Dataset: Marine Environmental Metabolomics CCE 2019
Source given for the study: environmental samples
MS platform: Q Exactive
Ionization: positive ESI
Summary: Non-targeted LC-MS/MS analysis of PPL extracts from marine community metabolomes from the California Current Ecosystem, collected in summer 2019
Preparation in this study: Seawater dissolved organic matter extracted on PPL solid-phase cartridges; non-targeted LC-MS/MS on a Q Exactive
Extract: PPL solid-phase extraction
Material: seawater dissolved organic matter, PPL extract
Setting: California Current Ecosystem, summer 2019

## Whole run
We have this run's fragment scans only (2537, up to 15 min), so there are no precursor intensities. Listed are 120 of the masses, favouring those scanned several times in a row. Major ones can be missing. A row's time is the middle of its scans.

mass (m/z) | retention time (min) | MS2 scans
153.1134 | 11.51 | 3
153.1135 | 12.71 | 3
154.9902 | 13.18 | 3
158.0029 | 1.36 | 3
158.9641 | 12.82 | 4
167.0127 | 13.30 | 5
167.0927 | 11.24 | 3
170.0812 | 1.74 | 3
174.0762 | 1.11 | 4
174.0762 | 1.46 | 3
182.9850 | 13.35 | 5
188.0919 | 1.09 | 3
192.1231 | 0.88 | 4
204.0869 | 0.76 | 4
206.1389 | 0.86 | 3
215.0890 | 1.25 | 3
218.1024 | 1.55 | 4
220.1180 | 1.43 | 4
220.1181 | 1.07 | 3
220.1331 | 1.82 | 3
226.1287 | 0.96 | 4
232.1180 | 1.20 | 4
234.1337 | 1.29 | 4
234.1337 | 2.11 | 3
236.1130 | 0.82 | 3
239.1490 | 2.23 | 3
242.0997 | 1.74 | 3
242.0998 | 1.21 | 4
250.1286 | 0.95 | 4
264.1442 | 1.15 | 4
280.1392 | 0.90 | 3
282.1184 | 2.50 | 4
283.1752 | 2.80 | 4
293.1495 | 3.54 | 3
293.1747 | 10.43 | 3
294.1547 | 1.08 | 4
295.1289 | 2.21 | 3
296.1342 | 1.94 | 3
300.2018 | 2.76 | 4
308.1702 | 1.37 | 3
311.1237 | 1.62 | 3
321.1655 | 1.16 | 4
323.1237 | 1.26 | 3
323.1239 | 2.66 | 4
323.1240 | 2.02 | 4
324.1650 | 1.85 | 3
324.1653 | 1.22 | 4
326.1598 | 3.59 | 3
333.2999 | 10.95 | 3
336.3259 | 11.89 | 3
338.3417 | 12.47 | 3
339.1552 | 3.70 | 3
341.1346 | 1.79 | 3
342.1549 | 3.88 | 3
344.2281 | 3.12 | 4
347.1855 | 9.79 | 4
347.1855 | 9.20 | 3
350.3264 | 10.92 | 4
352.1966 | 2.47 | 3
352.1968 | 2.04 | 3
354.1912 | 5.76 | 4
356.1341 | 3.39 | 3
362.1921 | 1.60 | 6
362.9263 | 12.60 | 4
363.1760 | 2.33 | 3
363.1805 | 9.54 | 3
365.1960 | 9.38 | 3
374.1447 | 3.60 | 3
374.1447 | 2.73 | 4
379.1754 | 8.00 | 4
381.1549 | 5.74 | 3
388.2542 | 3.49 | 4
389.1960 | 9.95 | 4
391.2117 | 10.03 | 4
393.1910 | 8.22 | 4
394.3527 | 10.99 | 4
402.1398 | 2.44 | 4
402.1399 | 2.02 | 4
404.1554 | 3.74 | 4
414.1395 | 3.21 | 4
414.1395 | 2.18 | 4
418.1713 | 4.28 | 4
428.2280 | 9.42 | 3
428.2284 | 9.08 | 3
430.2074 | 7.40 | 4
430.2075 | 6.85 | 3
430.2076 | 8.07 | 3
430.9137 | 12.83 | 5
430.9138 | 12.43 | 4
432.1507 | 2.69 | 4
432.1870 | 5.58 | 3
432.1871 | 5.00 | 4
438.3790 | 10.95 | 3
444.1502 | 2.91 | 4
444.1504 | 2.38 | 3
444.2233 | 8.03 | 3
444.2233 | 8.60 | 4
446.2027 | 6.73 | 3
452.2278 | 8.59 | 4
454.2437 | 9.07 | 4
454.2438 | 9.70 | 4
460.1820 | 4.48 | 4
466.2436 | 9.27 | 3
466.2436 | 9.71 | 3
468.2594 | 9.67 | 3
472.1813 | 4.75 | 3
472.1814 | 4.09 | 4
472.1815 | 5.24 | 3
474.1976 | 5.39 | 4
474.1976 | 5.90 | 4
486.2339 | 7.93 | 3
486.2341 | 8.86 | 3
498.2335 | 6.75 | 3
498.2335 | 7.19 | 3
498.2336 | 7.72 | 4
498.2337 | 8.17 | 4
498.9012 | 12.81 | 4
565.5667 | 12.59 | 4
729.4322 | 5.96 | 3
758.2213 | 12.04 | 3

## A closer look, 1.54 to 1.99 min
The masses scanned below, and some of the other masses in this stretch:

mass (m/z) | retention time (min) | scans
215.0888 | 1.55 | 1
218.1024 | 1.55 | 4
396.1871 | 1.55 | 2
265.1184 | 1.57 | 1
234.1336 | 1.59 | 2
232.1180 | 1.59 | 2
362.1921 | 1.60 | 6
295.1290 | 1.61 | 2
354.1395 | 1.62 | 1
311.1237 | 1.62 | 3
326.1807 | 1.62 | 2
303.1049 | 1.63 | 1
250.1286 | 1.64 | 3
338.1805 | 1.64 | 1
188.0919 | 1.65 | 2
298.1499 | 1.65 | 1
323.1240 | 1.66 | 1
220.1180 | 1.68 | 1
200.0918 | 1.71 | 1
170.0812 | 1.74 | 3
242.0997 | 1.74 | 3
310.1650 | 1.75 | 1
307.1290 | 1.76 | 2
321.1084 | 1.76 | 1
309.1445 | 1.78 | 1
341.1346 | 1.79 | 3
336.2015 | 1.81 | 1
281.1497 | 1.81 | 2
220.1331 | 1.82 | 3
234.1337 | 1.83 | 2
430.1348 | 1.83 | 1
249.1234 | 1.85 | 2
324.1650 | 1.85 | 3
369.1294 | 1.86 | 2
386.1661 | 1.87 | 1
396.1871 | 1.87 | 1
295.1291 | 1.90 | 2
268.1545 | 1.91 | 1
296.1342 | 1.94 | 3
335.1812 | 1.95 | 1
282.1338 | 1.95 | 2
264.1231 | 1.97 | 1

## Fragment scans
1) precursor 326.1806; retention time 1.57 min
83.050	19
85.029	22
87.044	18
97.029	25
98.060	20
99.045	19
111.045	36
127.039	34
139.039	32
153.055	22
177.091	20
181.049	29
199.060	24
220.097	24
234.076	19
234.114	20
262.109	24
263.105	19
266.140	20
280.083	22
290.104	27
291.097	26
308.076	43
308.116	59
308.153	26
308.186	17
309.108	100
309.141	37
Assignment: Tentative composition C13H28NO8+. This ion alone may not settle the call.

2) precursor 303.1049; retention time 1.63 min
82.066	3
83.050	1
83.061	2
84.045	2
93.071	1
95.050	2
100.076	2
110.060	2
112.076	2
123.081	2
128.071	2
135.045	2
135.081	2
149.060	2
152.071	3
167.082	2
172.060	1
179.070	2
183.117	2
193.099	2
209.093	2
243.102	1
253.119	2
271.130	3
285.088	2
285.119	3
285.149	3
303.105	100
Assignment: Tentative composition C11H20NaO8+. This ion alone may not settle the call.

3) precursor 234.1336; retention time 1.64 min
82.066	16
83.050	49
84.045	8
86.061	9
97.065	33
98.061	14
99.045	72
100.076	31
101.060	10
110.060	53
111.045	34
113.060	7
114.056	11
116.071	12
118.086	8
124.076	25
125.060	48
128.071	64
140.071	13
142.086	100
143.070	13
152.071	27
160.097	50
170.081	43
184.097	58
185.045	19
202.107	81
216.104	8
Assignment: Tentatively N-(4-hydroxy-2,5-dimethoxy-6-methyloxan-3-yl)acetamide, COC1OC(C)C(OC)C(O)C1NC(C)=O or a related isomer (C10H19NO5, [M+H]+). Confidence 0.51.
Annotated peaks:
  m/z 82.066 C5H8N+
  m/z 83.050 C5H7O+
  m/z 84.045 C4H6NO+
  m/z 86.061 C4H8NO+
  m/z 97.065 C6H9O+
  m/z 98.061 C5H8NO+
  m/z 99.045 C5H7O2+
  m/z 100.076 C5H10NO+
  m/z 101.060 C5H9O2+
  m/z 110.060 C6H8NO+
  m/z 111.045 C6H7O2+
  m/z 113.060 C6H9O2+
  m/z 114.056 C5H8NO2+
  m/z 116.071 C5H10NO2+
  m/z 118.086 C5H12NO2+
  m/z 124.076 C7H10NO+
  m/z 125.060 C7H9O2+
  m/z 128.071 C6H10NO2+
  m/z 140.071 C7H10NO2+
  m/z 142.086 C7H12NO2+
  m/z 143.070 C7H11O3+
  m/z 152.071 C8H10NO2+
  m/z 160.097 C7H14NO3+
  m/z 170.081 C8H12NO3+
  m/z 184.097 C9H14NO3+
  m/z 202.107 C9H16NO4+

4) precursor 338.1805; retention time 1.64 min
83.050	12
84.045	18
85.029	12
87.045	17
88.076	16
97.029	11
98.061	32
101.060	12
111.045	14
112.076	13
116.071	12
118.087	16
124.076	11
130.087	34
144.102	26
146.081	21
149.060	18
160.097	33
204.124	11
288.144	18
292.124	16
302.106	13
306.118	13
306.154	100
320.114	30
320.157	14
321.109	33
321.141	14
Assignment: C14H28NO8+; most likely C14H27NO8 as [M+H]+. No structure assigned. Confidence 0.92.
Annotated peaks:
  m/z 83.050 C5H7O+
  m/z 84.045 C4H6NO+
  m/z 85.029 C4H5O2+
  m/z 87.045 C4H7O2+
  m/z 88.076 C4H10NO+
  m/z 97.029 C5H5O2+
  m/z 98.061 C5H8NO+
  m/z 101.060 C5H9O2+
  m/z 111.045 C6H7O2+
  m/z 112.076 C6H10NO+
  m/z 116.071 C5H10NO2+
  m/z 118.087 C5H12NO2+
  m/z 124.076 C7H10NO+
  m/z 130.087 C6H12NO2+
  m/z 144.102 C7H14NO2+
  m/z 146.081 C6H12NO3+
  m/z 149.060 C9H9O2+
  m/z 160.097 C7H14NO3+
  m/z 204.124 C9H18NO4+
  m/z 288.144 C13H22NO6+

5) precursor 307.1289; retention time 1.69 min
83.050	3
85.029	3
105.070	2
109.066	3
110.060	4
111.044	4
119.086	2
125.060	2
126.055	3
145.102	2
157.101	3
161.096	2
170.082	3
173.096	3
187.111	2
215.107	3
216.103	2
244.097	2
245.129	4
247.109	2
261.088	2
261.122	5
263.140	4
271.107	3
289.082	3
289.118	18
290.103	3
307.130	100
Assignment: The ion is C15H19N2O5+. A better scan would help confirm this. Confidence 0.91.
Annotated peaks:
  m/z 83.050 C5H7O+
  m/z 85.029 C4H5O2+
  m/z 105.070 C8H9+
  m/z 109.066 C7H9O+
  m/z 110.060 C6H8NO+
  m/z 111.044 C6H7O2+
  m/z 119.086 C9H11+
  m/z 125.060 C7H9O2+
  m/z 126.055 C6H8NO2+
  m/z 145.102 C11H13+
  m/z 157.101 C12H13+
  m/z 170.082 C8H12NO3+
  m/z 173.096 C12H13O+
  m/z 215.107 C14H15O2+
  m/z 216.103 C13H14NO2+
  m/z 245.129 C14H17N2O2+
  m/z 247.109 C13H15N2O3+
  m/z 261.088 C13H13N2O4+
  m/z 263.140 C14H19N2O3+
  m/z 289.118 C15H17N2O4+
  m/z 290.103 C15H16NO5+
  m/z 307.130 C15H19N2O5+ precursor

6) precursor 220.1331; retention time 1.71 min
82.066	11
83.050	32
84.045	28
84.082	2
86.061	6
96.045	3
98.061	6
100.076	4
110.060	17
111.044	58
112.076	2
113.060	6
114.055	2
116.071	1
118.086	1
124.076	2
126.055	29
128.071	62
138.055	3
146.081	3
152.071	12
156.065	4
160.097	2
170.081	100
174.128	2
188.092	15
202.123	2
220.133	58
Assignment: C13H18NO2+; most likely C13H17NO2 as [M+H]+. No structure assigned. Confidence 0.79.
Annotated peaks:
  m/z 82.066 C5H8N+
  m/z 83.050 C5H7O+
  m/z 84.045 C4H6NO+
  m/z 86.061 C4H8NO+
  m/z 98.061 C5H8NO+
  m/z 110.060 C6H8NO+
  m/z 111.044 C6H7O2+
  m/z 113.060 C6H9O2+
  m/z 126.055 C6H8NO2+
  m/z 128.071 C6H10NO2+
  m/z 152.071 C8H10NO2+
  m/z 220.133 C13H18NO2+ precursor

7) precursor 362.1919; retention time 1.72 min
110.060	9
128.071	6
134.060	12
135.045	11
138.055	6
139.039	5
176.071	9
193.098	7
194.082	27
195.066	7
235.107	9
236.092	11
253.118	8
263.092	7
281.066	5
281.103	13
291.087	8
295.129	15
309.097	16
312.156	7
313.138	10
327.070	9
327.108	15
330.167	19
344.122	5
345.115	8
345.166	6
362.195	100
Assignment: Precursor loses NH3 to 345.166, CH4O to 330.167. By mass alone: 110.060 C6H8NO+. No formula scored well. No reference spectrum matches.

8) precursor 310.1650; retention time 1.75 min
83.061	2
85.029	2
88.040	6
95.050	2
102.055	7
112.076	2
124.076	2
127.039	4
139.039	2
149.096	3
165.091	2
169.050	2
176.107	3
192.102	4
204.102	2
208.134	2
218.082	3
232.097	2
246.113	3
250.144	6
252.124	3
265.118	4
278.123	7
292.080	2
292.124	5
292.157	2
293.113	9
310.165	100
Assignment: Tentative composition C16H24NO5+. Confidence 0.75.
Annotated peaks:
  m/z 85.029 C4H5O2+
  m/z 88.040 C3H6NO2+
  m/z 95.050 C6H7O+
  m/z 102.055 C4H8NO2+
  m/z 112.076 C6H10NO+
  m/z 124.076 C7H10NO+
  m/z 127.039 C6H7O3+
  m/z 139.039 C7H7O3+
  m/z 149.096 C10H13O+
  m/z 165.091 C10H13O2+
  m/z 169.050 C8H9O4+
  m/z 176.107 C11H14NO+
  m/z 192.102 C11H14NO2+
  m/z 204.102 C12H14NO2+
  m/z 208.134 C12H18NO2+
  m/z 232.097 C13H14NO3+
  m/z 246.113 C14H16NO3+
  m/z 252.124 C13H18NO4+
  m/z 310.165 C16H24NO5+ precursor

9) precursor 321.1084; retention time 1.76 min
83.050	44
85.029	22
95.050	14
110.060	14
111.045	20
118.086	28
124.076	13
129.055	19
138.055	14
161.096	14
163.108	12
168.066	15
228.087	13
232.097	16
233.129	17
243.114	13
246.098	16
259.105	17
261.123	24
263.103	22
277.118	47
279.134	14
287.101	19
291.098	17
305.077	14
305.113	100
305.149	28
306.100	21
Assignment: Tentative composition C15H17N2O6+. This ion alone may not settle the call. Confidence 0.78.
Annotated peaks:
  m/z 83.050 C5H7O+
  m/z 85.029 C4H5O2+
  m/z 95.050 C6H7O+
  m/z 110.060 C6H8NO+
  m/z 111.045 C6H7O2+
  m/z 118.086 C5H12NO2+
  m/z 124.076 C7H10NO+
  m/z 129.055 C6H9O3+
  m/z 138.055 C7H8NO2+
  m/z 161.096 C11H13O+
  m/z 168.066 C8H10NO3+
  m/z 228.087 C10H14NO5+
  m/z 232.097 C13H14NO3+
  m/z 233.129 C13H17N2O2+
  m/z 243.114 C14H15N2O2+
  m/z 263.103 C13H15N2O4+
  m/z 277.118 C14H17N2O4+
  m/z 291.098 C14H15N2O5+
  m/z 305.077 C14H13N2O6+

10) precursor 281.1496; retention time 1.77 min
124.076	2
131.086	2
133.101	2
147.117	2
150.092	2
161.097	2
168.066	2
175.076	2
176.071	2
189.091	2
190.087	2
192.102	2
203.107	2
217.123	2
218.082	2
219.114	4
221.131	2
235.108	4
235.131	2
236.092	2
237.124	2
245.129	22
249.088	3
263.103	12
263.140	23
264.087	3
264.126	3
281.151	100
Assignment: The ion is C14H21N2O4+. A better scan would help confirm this. Confidence 0.93.
Annotated peaks:
  m/z 124.076 C7H10NO+
  m/z 131.086 C10H11+
  m/z 133.101 C10H13+
  m/z 147.117 C11H15+
  m/z 150.092 C9H12NO+
  m/z 161.097 C11H13O+
  m/z 168.066 C8H10NO3+
  m/z 175.076 C11H11O2+
  m/z 176.071 C10H10NO2+
  m/z 189.091 C12H13O2+
  m/z 190.087 C11H12NO2+
  m/z 203.107 C13H15O2+
  m/z 218.082 C12H12NO3+
  m/z 219.114 C12H15N2O2+
  m/z 235.108 C12H15N2O3+
  m/z 236.092 C12H14NO4+
  m/z 237.124 C12H17N2O3+
  m/z 245.129 C14H17N2O2+
  m/z 263.140 C14H19N2O3+
  m/z 281.151 C14H21N2O4+ precursor

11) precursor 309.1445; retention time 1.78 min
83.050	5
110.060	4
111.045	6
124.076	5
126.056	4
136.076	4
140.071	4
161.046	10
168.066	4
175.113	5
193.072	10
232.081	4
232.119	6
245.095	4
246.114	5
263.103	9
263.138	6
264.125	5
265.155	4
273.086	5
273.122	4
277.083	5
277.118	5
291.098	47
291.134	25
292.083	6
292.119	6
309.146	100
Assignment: Tentative composition C15H21N2O5+.

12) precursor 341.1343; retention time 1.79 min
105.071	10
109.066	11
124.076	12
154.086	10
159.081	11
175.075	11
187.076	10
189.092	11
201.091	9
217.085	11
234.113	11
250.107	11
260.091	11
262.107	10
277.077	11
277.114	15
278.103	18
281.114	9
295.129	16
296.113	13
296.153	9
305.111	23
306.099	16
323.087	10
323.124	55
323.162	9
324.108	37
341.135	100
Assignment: The ion is C15H21N2O7+. Confidence 0.95.
Annotated peaks:
  m/z 105.071 C8H9+
  m/z 109.066 C7H9O+
  m/z 124.076 C7H10NO+
  m/z 154.086 C8H12NO2+
  m/z 159.081 C11H11O+
  m/z 175.075 C11H11O2+
  m/z 187.076 C12H11O2+
  m/z 189.092 C12H13O2+
  m/z 201.091 C13H13O2+
  m/z 234.113 C13H16NO3+
  m/z 250.107 C13H16NO4+
  m/z 278.103 C14H16NO5+
  m/z 281.114 C13H17N2O5+
  m/z 295.129 C14H19N2O5+
  m/z 296.113 C14H18NO6+
  m/z 306.099 C15H16NO6+
  m/z 324.108 C15H18NO7+
  m/z 341.135 C15H21N2O7+ precursor

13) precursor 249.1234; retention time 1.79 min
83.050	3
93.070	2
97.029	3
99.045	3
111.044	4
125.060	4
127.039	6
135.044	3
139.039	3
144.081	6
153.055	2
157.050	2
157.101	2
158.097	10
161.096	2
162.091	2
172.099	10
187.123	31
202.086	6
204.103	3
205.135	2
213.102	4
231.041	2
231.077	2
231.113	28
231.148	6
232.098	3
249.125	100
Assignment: C13H17N2O3+; most likely C13H16N2O3 as [M+H]+. No structure assigned. Confidence 0.87.
Annotated peaks:
  m/z 83.050 C5H7O+
  m/z 93.070 C7H9+
  m/z 97.029 C5H5O2+
  m/z 99.045 C5H7O2+
  m/z 111.044 C6H7O2+
  m/z 125.060 C7H9O2+
  m/z 127.039 C6H7O3+
  m/z 135.044 C8H7O2+
  m/z 139.039 C7H7O3+
  m/z 144.081 C10H10N+
  m/z 153.055 C8H9O3+
  m/z 157.101 C12H13+
  m/z 158.097 C11H12N+
  m/z 161.096 C11H13O+
  m/z 162.091 C10H12NO+
  m/z 172.099 C11H12N2+•
  m/z 187.123 C12H15N2+
  m/z 202.086 C12H12NO2+
  m/z 204.103 C12H14NO2+
  m/z 205.135 C12H17N2O+
  m/z 213.102 C13H13N2O+
  m/z 231.113 C13H15N2O2+
  m/z 232.098 C13H14NO3+
  m/z 249.125 C13H17N2O3+ precursor

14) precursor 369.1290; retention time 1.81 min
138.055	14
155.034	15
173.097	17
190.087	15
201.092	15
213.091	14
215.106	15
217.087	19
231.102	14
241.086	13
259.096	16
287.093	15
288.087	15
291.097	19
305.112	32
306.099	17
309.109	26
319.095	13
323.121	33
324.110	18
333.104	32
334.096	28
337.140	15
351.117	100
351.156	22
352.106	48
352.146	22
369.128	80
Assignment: The ion is C16H21N2O8+. Confidence 0.94.
Annotated peaks:
  m/z 138.055 C7H8NO2+
  m/z 155.034 C7H7O4+
  m/z 173.097 C12H13O+
  m/z 190.087 C11H12NO2+
  m/z 201.092 C13H13O2+
  m/z 213.091 C14H13O2+
  m/z 217.087 C13H13O3+
  m/z 231.102 C14H15O3+
  m/z 241.086 C15H13O3+
  m/z 259.096 C15H15O4+
  m/z 288.087 C15H14NO5+
  m/z 305.112 C12H19NO8+•
  m/z 306.099 C15H16NO6+
  m/z 309.109 C14H17N2O6+
  m/z 324.110 C15H18NO7+
  m/z 369.128 C16H21N2O8+ precursor

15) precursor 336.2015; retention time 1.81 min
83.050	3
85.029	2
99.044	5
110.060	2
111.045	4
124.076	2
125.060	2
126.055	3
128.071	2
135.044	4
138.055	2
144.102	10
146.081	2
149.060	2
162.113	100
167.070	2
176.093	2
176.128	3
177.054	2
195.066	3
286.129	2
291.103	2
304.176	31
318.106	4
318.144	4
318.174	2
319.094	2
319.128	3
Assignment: C15H30NO7+; most likely C15H29NO7 as [M+H]+. No structure assigned. Confidence 0.71.
Annotated peaks:
  m/z 99.044 C5H7O2+
  m/z 135.044 C8H7O2+
  m/z 144.102 C7H14NO2+
  m/z 162.113 C7H16NO3+
  m/z 304.176 C14H26NO6+

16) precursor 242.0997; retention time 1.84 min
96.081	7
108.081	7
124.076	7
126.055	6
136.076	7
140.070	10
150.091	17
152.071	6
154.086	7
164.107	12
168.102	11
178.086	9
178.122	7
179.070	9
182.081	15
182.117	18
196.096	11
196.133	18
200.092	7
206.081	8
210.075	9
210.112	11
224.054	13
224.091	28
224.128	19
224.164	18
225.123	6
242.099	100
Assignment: Tentative composition C9H17NNaO5+.

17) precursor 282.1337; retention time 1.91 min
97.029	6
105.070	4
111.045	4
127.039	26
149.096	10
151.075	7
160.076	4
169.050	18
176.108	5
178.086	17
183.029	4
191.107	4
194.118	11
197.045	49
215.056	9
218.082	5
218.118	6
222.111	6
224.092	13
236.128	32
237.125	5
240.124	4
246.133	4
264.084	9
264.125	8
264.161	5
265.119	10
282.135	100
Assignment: [M+H]+ of C14H19NO5; probably CC(=O)CC(C)NC(Cc1ccc(O)c(O)c1)C(=O)O or a near isomer. Confidence 0.71.
Annotated peaks:
  m/z 97.029 C5H5O2+
  m/z 105.070 C8H9+
  m/z 111.045 C6H7O2+
  m/z 127.039 C6H7O3+
  m/z 149.096 C10H13O+
  m/z 151.075 C9H11O2+
  m/z 160.076 C10H10NO+
  m/z 169.050 C8H9O4+
  m/z 176.108 C11H14NO+
  m/z 178.086 C10H12NO2+
  m/z 183.029 C8H7O5+
  m/z 191.107 C12H15O2+
  m/z 194.118 C11H16NO2+
  m/z 197.045 C9H9O5+
  m/z 218.082 C12H12NO3+
  m/z 218.118 C13H16NO2+
  m/z 224.092 C11H14NO4+
  m/z 236.128 C13H18NO3+
  m/z 240.124 C12H18NO4+
  m/z 264.125 C14H18NO4+
  m/z 282.135 C14H20NO5+ precursor

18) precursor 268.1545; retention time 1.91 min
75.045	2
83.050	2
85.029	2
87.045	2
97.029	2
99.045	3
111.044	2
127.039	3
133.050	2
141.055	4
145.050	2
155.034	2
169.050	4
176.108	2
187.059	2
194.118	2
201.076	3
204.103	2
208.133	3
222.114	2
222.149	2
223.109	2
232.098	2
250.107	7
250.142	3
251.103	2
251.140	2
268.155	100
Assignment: Precursor loses CH2O2 to 222.149, C2H6O to 222.114, C2H4O2 to 208.133. By mass alone: 141.055 C7H9O3+, 133.050 C5H9O4+, 127.039 C6H7O3+, 111.044 C6H7O2+, 99.045 C5H7O2+, 97.029 C5H5O2+, 87.045 C4H7O2+, 85.029 C4H5O2+, 83.050 C5H7O+, 75.045 C3H7O2+. No formula scored well. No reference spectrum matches.

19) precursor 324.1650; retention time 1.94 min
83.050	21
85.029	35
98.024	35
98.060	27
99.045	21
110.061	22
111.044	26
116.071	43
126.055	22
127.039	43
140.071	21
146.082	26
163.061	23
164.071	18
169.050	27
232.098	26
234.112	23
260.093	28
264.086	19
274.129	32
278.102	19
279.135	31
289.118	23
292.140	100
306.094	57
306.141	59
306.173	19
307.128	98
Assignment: Tentative composition C13H26NO8+. This ion alone may not settle the call. Confidence 0.50.
Annotated peaks:
  m/z 83.050 C5H7O+
  m/z 85.029 C4H5O2+
  m/z 98.024 C4H4NO2+
  m/z 98.060 C5H8NO+
  m/z 99.045 C5H7O2+
  m/z 110.061 C6H8NO+
  m/z 111.044 C6H7O2+
  m/z 116.071 C5H10NO2+
  m/z 126.055 C6H8NO2+
  m/z 127.039 C6H7O3+
  m/z 140.071 C7H10NO2+
  m/z 146.082 C6H12NO3+
  m/z 163.061 C6H11O5+
  m/z 164.071 C9H10NO2+
  m/z 169.050 C8H9O4+
  m/z 274.129 C12H20NO6+
  m/z 292.140 C12H22NO7+

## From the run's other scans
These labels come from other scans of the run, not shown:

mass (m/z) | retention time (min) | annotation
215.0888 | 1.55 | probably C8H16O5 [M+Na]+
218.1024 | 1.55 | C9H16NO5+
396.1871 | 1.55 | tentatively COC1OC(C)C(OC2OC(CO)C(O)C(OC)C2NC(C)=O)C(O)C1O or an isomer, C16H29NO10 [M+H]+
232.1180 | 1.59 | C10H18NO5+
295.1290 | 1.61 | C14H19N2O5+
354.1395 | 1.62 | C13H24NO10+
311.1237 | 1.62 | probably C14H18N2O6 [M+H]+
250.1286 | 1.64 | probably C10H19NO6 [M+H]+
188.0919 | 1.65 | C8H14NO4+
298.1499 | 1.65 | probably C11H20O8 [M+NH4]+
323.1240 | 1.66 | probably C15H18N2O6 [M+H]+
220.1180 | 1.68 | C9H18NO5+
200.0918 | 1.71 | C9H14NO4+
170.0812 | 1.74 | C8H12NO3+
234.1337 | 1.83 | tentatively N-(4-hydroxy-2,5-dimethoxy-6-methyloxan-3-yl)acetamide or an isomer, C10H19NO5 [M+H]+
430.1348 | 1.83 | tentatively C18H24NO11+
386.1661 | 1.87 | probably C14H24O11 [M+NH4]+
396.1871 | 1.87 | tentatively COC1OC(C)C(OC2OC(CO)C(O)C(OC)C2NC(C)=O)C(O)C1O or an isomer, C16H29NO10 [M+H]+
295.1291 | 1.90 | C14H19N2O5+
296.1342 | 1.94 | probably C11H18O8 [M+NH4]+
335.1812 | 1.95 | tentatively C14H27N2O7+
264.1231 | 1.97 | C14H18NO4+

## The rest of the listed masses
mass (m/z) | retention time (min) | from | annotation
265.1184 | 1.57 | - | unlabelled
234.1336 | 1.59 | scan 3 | tentatively N-(4-hydroxy-2,5-dimethoxy-6-methyloxan-3-yl)acetamide or an isomer, C10H19NO5 [M+H]+
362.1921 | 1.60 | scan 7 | unlabelled
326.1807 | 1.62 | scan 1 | tentatively C13H28NO8+
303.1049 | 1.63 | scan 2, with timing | probably [M+Na]+ of the molecule that gives 298.1499 (C11H20O8)
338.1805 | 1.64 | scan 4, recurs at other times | probably C14H27NO8 [M+H]+ (perhaps background, or a peak's tail)
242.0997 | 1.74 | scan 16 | tentatively C9H17NNaO5+
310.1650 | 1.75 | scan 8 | tentatively C16H24NO5+
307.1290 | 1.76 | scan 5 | probably C15H19N2O5+
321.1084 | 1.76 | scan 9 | tentatively C15H17N2O6+
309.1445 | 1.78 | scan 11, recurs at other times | tentatively C15H21N2O5+ (perhaps background, or a peak's tail)
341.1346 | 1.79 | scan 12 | C15H21N2O7+
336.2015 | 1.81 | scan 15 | probably C15H29NO7 [M+H]+
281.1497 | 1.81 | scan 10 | probably C14H21N2O4+
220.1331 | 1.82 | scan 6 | probably C13H17NO2 [M+H]+
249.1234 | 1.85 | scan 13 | probably C13H16N2O3 [M+H]+
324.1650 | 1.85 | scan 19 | tentatively C13H26NO8+
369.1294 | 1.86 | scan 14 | C16H21N2O8+
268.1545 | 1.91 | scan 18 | unlabelled
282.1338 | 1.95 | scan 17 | likely CC(=O)CC(C)NC(Cc1ccc(O)c(O)c1)C(=O)O or an isomer, C14H19NO5 [M+H]+

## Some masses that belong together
- At 1.65 min, 2 masses probably come from one molecule, C11H20O8: 298.1499 [M+NH4]+ and 303.1049 [M+Na]+.